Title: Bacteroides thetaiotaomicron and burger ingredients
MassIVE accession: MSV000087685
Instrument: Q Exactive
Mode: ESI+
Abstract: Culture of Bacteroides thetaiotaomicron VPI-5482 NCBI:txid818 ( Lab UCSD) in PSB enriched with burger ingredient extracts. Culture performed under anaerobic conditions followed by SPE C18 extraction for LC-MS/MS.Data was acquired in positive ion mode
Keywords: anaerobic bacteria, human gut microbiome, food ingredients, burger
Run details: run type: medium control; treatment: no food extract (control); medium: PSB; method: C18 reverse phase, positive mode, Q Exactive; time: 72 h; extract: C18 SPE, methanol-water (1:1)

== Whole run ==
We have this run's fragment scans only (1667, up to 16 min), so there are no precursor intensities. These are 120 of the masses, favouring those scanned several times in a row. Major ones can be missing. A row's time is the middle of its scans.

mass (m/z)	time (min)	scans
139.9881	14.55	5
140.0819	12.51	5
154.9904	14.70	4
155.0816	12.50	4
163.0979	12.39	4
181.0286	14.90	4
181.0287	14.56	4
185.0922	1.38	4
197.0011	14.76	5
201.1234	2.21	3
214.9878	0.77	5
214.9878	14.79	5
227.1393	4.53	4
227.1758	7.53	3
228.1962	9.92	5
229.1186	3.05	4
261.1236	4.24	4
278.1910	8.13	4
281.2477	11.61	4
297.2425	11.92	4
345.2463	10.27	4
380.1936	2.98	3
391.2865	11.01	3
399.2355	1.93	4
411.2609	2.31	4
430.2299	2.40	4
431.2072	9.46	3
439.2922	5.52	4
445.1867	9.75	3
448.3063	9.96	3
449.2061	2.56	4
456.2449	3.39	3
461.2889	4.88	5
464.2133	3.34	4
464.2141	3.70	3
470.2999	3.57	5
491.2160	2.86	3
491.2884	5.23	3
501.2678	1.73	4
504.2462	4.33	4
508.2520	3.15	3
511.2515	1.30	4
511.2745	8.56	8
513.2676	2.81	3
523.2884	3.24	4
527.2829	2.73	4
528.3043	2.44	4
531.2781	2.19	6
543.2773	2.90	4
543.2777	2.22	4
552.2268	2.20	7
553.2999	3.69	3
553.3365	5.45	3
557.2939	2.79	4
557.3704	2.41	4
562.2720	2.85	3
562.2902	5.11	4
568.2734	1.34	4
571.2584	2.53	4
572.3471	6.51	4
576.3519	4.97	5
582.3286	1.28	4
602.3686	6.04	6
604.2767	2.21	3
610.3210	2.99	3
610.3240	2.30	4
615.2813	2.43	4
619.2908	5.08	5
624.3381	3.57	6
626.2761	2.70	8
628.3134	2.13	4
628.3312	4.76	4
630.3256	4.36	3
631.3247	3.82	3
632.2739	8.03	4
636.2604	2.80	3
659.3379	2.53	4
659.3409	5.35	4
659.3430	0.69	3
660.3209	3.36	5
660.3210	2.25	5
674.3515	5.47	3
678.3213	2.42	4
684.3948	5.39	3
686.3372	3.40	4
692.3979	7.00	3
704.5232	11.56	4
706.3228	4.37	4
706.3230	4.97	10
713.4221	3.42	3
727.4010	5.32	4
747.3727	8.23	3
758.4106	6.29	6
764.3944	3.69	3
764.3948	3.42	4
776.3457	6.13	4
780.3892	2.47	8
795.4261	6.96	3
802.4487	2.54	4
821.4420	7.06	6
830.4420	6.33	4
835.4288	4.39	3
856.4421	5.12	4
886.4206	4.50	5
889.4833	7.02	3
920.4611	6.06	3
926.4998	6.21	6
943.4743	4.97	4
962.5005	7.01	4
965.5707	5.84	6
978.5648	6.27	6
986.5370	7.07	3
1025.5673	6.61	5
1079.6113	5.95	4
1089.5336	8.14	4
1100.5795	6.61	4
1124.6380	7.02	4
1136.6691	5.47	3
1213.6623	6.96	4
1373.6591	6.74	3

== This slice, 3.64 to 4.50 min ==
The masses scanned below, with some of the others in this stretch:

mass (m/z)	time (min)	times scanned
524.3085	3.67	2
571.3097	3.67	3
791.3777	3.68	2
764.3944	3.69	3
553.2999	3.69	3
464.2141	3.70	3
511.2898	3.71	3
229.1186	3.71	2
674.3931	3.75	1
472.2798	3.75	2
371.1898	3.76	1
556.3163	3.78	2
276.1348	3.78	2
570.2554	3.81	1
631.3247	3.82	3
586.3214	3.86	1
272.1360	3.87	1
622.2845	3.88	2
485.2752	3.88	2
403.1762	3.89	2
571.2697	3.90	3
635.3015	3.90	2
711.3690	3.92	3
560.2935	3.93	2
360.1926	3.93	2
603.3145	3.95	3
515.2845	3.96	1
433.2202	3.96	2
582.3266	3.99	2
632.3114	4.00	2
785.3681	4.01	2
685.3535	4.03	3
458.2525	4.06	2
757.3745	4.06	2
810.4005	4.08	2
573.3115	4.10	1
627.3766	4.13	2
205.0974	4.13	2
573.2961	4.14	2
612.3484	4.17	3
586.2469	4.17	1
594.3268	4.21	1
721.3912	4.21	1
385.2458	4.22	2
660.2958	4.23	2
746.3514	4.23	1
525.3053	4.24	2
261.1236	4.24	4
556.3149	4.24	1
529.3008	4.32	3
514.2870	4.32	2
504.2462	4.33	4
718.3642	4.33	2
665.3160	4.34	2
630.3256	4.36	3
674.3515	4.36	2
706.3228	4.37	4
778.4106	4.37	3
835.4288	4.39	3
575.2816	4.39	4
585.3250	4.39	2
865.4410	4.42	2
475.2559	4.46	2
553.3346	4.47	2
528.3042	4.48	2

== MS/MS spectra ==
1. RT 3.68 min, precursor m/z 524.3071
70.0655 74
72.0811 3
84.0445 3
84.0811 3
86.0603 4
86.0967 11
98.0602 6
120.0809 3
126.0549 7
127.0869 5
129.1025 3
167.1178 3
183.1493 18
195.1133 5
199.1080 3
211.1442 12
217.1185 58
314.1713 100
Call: Ion C25H42N5O7+, likely [M+H]+ of C25H41N5O7; structure open. Likely class: Polypeptides.
Ranked candidates for C25H41N5O7 [M+H]+:
CCC(C)C(NC(=O)C1CCCN1)C(=O)N1CCCC1C(=O)N1CCCC1C(=O)NC(C(=O)O)C(C)O (in silico), p=0.13
something else, p=0.87

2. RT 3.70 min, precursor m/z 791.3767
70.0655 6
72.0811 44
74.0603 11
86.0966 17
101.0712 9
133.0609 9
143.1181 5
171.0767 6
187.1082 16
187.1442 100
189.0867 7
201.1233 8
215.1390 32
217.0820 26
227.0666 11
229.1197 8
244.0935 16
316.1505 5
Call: Ion C32H55N8O15+, likely [M+H]+ of C32H54N8O15; structure open. Likely class: Carboxylic acids and derivatives.

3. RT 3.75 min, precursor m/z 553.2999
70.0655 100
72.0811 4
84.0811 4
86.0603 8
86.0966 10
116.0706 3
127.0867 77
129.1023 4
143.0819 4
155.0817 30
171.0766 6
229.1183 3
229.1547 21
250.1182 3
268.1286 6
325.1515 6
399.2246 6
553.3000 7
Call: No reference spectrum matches. No formula scored well. Fragments with one fitting formula: 155.0817 C7H11N2O2+, 127.0867 C6H11N2O+, 86.0966 C5H12N+, 86.0603 C4H8NO+, 70.0655 C4H8N+.

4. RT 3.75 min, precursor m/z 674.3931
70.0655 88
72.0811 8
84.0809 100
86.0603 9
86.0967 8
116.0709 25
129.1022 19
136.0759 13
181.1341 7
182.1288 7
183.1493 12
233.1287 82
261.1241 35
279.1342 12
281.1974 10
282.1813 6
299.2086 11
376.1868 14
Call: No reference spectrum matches. No formula scored well. Fragments with one fitting formula: 136.0759 C8H10NO+, 129.1022 C6H13N2O+, 116.0709 C5H10NO2+, 84.0809 C5H10N+, 70.0655 C4H8N+.

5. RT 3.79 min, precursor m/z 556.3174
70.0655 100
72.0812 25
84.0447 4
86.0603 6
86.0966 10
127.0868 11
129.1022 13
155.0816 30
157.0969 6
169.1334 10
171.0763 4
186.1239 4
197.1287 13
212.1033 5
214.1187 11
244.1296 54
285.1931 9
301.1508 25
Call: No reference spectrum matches. Formula candidates: C34H42N3O4+ 0.38. Fragments with one fitting formula: 155.0816 C7H11N2O2+, 129.1022 C6H13N2O+, 127.0868 C6H11N2O+, 72.0812 C4H10N+, 70.0655 C4H8N+.

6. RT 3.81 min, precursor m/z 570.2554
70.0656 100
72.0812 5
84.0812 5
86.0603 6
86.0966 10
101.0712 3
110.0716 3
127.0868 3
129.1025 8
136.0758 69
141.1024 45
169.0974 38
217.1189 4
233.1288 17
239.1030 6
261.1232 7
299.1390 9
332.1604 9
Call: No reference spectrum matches. No formula scored well. Fragments with one fitting formula: 169.0974 C8H13N2O2+, 141.1024 C7H13N2O+, 136.0758 C8H10NO+, 86.0966 C5H12N+, 70.0656 C4H8N+.

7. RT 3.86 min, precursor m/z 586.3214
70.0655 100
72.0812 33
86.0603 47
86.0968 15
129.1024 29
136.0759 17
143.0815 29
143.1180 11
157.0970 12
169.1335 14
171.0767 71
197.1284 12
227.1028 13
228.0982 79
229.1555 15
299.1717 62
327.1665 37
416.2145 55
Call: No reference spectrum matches. Formula candidates: C28H45N5NaO7+ 0.16. Fragments with one fitting formula: 171.0767 C7H11N2O3+, 129.1024 C6H13N2O+, 86.0603 C4H8NO+, 72.0812 C4H10N+, 70.0655 C4H8N+.

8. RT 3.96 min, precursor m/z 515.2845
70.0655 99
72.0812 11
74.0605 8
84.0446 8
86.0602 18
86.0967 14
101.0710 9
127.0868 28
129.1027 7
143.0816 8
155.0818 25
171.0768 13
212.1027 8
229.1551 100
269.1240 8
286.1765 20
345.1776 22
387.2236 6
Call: Tentative composition C22H39N6O8+.

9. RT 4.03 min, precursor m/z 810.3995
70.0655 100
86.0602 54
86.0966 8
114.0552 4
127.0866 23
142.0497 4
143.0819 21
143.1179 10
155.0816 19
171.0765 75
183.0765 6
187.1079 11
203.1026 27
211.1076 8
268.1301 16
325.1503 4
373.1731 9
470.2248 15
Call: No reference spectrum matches. No formula scored well. Fragments with one fitting formula: 171.0765 C7H11N2O3+, 143.0819 C6H11N2O2+, 127.0866 C6H11N2O+, 86.0602 C4H8NO+, 70.0655 C4H8N+.

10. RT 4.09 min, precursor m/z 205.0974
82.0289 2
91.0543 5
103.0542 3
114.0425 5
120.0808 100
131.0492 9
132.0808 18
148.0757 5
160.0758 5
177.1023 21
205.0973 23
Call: Tentatively O=C1CNC(=O)C(Cc2ccccc2)N1 or a related isomer (C11H12N2O2, [M+H]+). Likely class: Carboxylic acids and derivatives.

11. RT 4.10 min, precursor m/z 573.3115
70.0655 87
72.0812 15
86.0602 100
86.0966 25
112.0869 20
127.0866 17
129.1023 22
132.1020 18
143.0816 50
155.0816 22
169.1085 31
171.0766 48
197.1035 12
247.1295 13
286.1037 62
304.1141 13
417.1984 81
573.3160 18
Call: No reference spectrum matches. Formula candidates: C21H45N6O12+ 0.08. Fragments with one fitting formula: 171.0766 C7H11N2O3+, 169.1085 C7H13N4O+, 143.0816 C6H11N2O2+, 86.0602 C4H8NO+, 70.0655 C4H8N+.

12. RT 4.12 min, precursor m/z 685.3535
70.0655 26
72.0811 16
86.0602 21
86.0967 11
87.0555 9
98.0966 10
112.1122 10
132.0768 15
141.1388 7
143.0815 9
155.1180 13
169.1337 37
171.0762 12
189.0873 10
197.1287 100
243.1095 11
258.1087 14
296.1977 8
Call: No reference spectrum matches. No formula scored well. Fragments with one fitting formula: 169.1337 C9H17N2O+, 155.1180 C8H15N2O+, 86.0602 C4H8NO+, 72.0811 C4H10N+, 70.0655 C4H8N+.

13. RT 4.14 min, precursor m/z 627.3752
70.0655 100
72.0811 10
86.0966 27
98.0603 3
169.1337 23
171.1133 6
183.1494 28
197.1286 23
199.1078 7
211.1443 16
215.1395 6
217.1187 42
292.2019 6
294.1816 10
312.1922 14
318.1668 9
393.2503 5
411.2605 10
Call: Tentatively CCC(C)C(NC(=O)C1CCCN1C(=O)C(N)C(C)C)C(=O)NC(C(=O)N1CCCC1C(=O)NC(C(=O)O)C(C)O)C(C)O or a related isomer (C29H50N6O9, [M+H]+). Likely class: Polypeptides.
Ranked candidates for C29H50N6O9 [M+H]+:
CCC(C)C(NC(=O)C1CCCN1C(=O)C(N)C(C)C)C(=O)NC(C(=O)N1CCCC1C(=O)NC(C(=O)O)C(C)O)C(C)O, p=0.12
CC(C)CC(NC(=O)C1CCCN1C(=O)C(N)C(C)C)C(=O)NC(C(=O)N1CCCC1C(=O)NC(C(=O)O)C(C)O)C(C)O (in silico), p=0.03
something else, p=0.85

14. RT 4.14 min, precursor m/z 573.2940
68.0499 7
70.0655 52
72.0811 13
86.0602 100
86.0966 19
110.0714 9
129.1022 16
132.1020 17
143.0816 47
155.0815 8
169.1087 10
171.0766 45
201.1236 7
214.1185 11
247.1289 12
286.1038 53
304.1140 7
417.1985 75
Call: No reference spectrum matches. No formula scored well. Fragments with one fitting formula: 171.0766 C7H11N2O3+, 143.0816 C6H11N2O2+, 86.0966 C5H12N+, 86.0602 C4H8NO+, 70.0655 C4H8N+.

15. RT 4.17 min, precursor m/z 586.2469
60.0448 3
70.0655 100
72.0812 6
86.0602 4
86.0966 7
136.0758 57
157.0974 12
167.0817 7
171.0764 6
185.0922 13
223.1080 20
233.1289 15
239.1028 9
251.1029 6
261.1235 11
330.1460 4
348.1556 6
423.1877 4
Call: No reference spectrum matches. Formula candidates: C22H40N3O15+ 0.46. Fragments with one fitting formula: 167.0817 C8H11N2O2+, 157.0974 C7H13N2O2+, 136.0758 C8H10NO+, 86.0966 C5H12N+, 70.0655 C4H8N+.

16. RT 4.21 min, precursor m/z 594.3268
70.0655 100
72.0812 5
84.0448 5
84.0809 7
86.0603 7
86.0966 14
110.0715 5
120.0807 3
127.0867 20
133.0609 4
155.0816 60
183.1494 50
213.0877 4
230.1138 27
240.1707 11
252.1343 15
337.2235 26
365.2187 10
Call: Tentatively CCC(C)C(NC(=O)C1CCCN1C(=O)CNC(=O)C1CCCN1)C(=O)N1CCCC1C(=O)NC(CC(N)=O)C(=O)O or a related isomer (C27H43N7O8, [M+H]+).

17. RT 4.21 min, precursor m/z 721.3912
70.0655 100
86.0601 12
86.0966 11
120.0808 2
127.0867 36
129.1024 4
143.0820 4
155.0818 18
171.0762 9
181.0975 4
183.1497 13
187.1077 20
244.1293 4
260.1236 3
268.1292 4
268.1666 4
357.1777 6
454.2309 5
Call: Tentative composition C33H53N8O10+.

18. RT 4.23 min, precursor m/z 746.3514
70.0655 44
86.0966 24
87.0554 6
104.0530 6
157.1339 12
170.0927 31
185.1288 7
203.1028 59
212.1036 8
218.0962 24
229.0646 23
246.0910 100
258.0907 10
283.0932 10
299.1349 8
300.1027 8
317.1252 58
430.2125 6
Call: Ion C30H52N9O11S+, likely [M+H]+ of C30H51N9O11S; structure open.
Ranked candidates for C30H51N9O11S [M+H]+:
CSCCC(NC(=O)C(N)CC(N)=O)C(=O)NC(C)C(=O)NC(CC(C)C)C(=O)NC(CC(N)=O)C(=O)N1CCCC1C(=O)NC(CO)C(=O)O (in silico), p=0.13
something else, p=0.87

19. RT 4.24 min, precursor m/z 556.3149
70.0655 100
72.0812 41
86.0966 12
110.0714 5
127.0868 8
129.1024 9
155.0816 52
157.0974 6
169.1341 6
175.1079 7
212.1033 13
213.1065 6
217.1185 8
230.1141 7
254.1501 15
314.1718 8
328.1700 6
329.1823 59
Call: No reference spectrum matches. No formula scored well. Fragments with one fitting formula: 155.0816 C7H11N2O2+, 129.1024 C6H13N2O+, 86.0966 C5H12N+, 72.0812 C4H10N+, 70.0655 C4H8N+.

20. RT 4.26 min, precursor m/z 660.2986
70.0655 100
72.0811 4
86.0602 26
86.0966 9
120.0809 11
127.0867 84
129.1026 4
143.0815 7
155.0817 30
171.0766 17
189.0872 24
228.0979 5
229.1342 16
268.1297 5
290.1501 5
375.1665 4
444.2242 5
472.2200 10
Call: Tentative composition C30H42N7O10+.

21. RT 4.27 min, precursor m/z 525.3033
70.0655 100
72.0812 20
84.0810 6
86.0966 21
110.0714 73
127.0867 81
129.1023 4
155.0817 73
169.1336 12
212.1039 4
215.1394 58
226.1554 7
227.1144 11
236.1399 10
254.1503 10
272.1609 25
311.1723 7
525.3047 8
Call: Tentative composition C24H41N6O7+.

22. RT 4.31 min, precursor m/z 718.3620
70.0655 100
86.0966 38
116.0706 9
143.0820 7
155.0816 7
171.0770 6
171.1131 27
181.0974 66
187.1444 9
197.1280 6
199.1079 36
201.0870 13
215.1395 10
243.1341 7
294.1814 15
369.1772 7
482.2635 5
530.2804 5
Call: Ion C30H52N7O13+, likely [M+H]+ of C30H51N7O13; structure open.

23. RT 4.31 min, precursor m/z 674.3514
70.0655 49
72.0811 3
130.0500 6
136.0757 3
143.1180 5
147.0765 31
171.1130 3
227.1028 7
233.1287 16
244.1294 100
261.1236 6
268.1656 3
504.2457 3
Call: Tentatively CC(N)C(=O)NC(C(=O)N1CCCC1C(=O)NC(Cc1ccc(O)cc1)C(=O)N1CCCC1C(=O)NC(CCC(N)=O)C(=O)O)C(C)C or a related isomer (C32H47N7O9, [M+H]+). Likely class: Carboxylic acids and derivatives.
Ranked candidates for C32H47N7O9 [M+H]+:
CC(N)C(=O)NC(C(=O)N1CCCC1C(=O)NC(Cc1ccc(O)cc1)C(=O)N1CCCC1C(=O)NC(CCC(N)=O)C(=O)O)C(C)C, p=0.37
something else, p=0.63

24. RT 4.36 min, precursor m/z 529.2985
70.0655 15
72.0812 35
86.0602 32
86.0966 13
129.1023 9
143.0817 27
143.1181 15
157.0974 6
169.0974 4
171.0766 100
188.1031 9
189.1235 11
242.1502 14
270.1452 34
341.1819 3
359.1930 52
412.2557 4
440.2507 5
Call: Ion C23H41N6O8+, likely [M+H]+ of C23H40N6O8; structure open. Likely class: Carboxylic acids and derivatives.

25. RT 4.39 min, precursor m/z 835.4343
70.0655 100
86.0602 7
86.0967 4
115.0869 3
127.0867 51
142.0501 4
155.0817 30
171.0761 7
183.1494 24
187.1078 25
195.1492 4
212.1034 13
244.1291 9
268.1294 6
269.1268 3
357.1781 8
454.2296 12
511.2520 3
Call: Ion C37H59N10O12+, likely [M+H]+ of C37H58N10O12; structure open.

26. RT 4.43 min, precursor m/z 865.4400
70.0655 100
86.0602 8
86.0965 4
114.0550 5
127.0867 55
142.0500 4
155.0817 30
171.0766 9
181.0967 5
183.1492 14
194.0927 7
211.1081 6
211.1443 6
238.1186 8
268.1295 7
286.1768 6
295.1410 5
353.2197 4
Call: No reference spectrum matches. No formula scored well. Fragments with one fitting formula: 171.0766 C7H11N2O3+, 155.0817 C7H11N2O2+, 127.0867 C6H11N2O+, 86.0602 C4H8NO+, 70.0655 C4H8N+.

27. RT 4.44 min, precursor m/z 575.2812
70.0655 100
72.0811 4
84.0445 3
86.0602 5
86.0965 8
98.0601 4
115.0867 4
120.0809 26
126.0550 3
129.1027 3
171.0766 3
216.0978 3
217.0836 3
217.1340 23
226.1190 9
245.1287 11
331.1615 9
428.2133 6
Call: Likely NC(=O)CCC(NC(=O)C1CCCN1C(=O)C1CCCN1C(=O)C(N)Cc1ccccc1)C(=O)NC(CO)C(=O)O or a close isomer (C27H38N6O8, [M+H]+). Likely class: Polypeptides.

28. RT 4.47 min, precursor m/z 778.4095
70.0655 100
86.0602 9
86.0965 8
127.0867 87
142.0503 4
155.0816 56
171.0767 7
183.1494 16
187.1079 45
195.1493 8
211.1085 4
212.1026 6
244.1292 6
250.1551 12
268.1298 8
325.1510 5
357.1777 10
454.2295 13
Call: Ion C35H56N9O11+, likely [M+H]+ of C35H55N9O11; structure open. Likely class: Polypeptides.
Ranked candidates for C35H55N9O11 [M+H]+:
CC(C)CC(NC(=O)C1CCCN1C(=O)CN)C(=O)NCC(=O)N1CCCC1C(=O)N1CC(O)CC1C(=O)NCC(=O)N1CCCC1C(=O)NC(C)C(=O)O (in silico), p=0.11
something else, p=0.89

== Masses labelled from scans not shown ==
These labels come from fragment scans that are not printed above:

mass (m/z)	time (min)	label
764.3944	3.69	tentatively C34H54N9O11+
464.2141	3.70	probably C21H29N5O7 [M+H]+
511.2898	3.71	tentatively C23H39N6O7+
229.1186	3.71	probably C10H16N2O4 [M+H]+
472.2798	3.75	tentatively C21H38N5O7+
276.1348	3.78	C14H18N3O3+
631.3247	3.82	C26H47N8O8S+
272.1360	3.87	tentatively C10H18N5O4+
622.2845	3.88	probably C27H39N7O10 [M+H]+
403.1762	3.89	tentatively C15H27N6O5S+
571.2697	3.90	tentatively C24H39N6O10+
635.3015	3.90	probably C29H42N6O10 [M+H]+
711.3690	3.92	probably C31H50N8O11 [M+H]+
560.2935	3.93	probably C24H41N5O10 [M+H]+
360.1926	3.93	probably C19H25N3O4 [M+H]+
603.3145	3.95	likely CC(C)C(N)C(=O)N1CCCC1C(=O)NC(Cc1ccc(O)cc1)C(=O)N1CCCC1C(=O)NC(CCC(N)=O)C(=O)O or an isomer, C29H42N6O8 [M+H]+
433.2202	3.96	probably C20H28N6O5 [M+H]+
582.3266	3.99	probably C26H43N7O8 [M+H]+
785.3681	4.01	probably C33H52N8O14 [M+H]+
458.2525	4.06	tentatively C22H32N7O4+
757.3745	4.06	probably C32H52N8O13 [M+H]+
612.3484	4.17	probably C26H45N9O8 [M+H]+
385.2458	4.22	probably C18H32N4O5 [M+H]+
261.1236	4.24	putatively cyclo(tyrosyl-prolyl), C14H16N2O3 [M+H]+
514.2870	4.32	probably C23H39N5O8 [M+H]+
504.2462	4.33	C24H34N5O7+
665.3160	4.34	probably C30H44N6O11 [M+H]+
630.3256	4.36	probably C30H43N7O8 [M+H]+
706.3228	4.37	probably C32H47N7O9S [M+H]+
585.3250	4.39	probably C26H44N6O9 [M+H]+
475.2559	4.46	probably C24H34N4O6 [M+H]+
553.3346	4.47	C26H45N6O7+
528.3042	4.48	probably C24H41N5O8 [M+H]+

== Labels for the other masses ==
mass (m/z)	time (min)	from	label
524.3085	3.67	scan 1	probably C25H41N5O7 [M+H]+
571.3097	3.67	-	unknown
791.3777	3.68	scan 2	probably C32H54N8O15 [M+H]+
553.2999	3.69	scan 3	unknown
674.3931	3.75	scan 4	unknown
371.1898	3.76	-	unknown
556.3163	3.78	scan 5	unknown
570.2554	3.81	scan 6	unknown
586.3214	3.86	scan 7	unknown
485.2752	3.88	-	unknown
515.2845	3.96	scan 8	tentatively C22H39N6O8+
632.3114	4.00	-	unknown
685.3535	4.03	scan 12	unknown
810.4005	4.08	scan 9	unknown
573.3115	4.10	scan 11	unknown
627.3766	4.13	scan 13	tentatively CCC(C)C(NC(=O)C1CCCN1C(=O)C(N)C(C)C)C(=O)NC(C(=O)N1CCCC1C(=O)NC(C(=O)O)C(C)O)C(C)O or an isomer, C29H50N6O9 [M+H]+
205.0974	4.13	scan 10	tentatively O=C1CNC(=O)C(Cc2ccccc2)N1 or an isomer, C11H12N2O2 [M+H]+
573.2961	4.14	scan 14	unknown
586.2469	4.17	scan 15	unknown
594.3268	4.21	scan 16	tentatively CCC(C)C(NC(=O)C1CCCN1C(=O)CNC(=O)C1CCCN1)C(=O)N1CCCC1C(=O)NC(CC(N)=O)C(=O)O or an isomer, C27H43N7O8 [M+H]+
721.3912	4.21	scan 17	tentatively C33H53N8O10+
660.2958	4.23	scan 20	tentatively C30H42N7O10+
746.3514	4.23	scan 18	probably C30H51N9O11S [M+H]+
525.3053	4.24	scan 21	tentatively C24H41N6O7+
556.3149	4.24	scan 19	unknown
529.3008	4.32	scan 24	probably C23H40N6O8 [M+H]+
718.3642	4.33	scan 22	probably C30H51N7O13 [M+H]+
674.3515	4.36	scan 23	tentatively CC(N)C(=O)NC(C(=O)N1CCCC1C(=O)NC(Cc1ccc(O)cc1)C(=O)N1CCCC1C(=O)NC(CCC(N)=O)C(=O)O)C(C)C or an isomer, C32H47N7O9 [M+H]+
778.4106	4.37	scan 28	probably C35H55N9O11 [M+H]+
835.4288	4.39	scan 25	probably C37H58N10O12 [M+H]+
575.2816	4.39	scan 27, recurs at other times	likely NC(=O)CCC(NC(=O)C1CCCN1C(=O)C1CCCN1C(=O)C(N)Cc1ccccc1)C(=O)NC(CO)C(=O)O or an isomer, C27H38N6O8 [M+H]+ (perhaps background, or a peak's tail)
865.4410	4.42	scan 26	unknown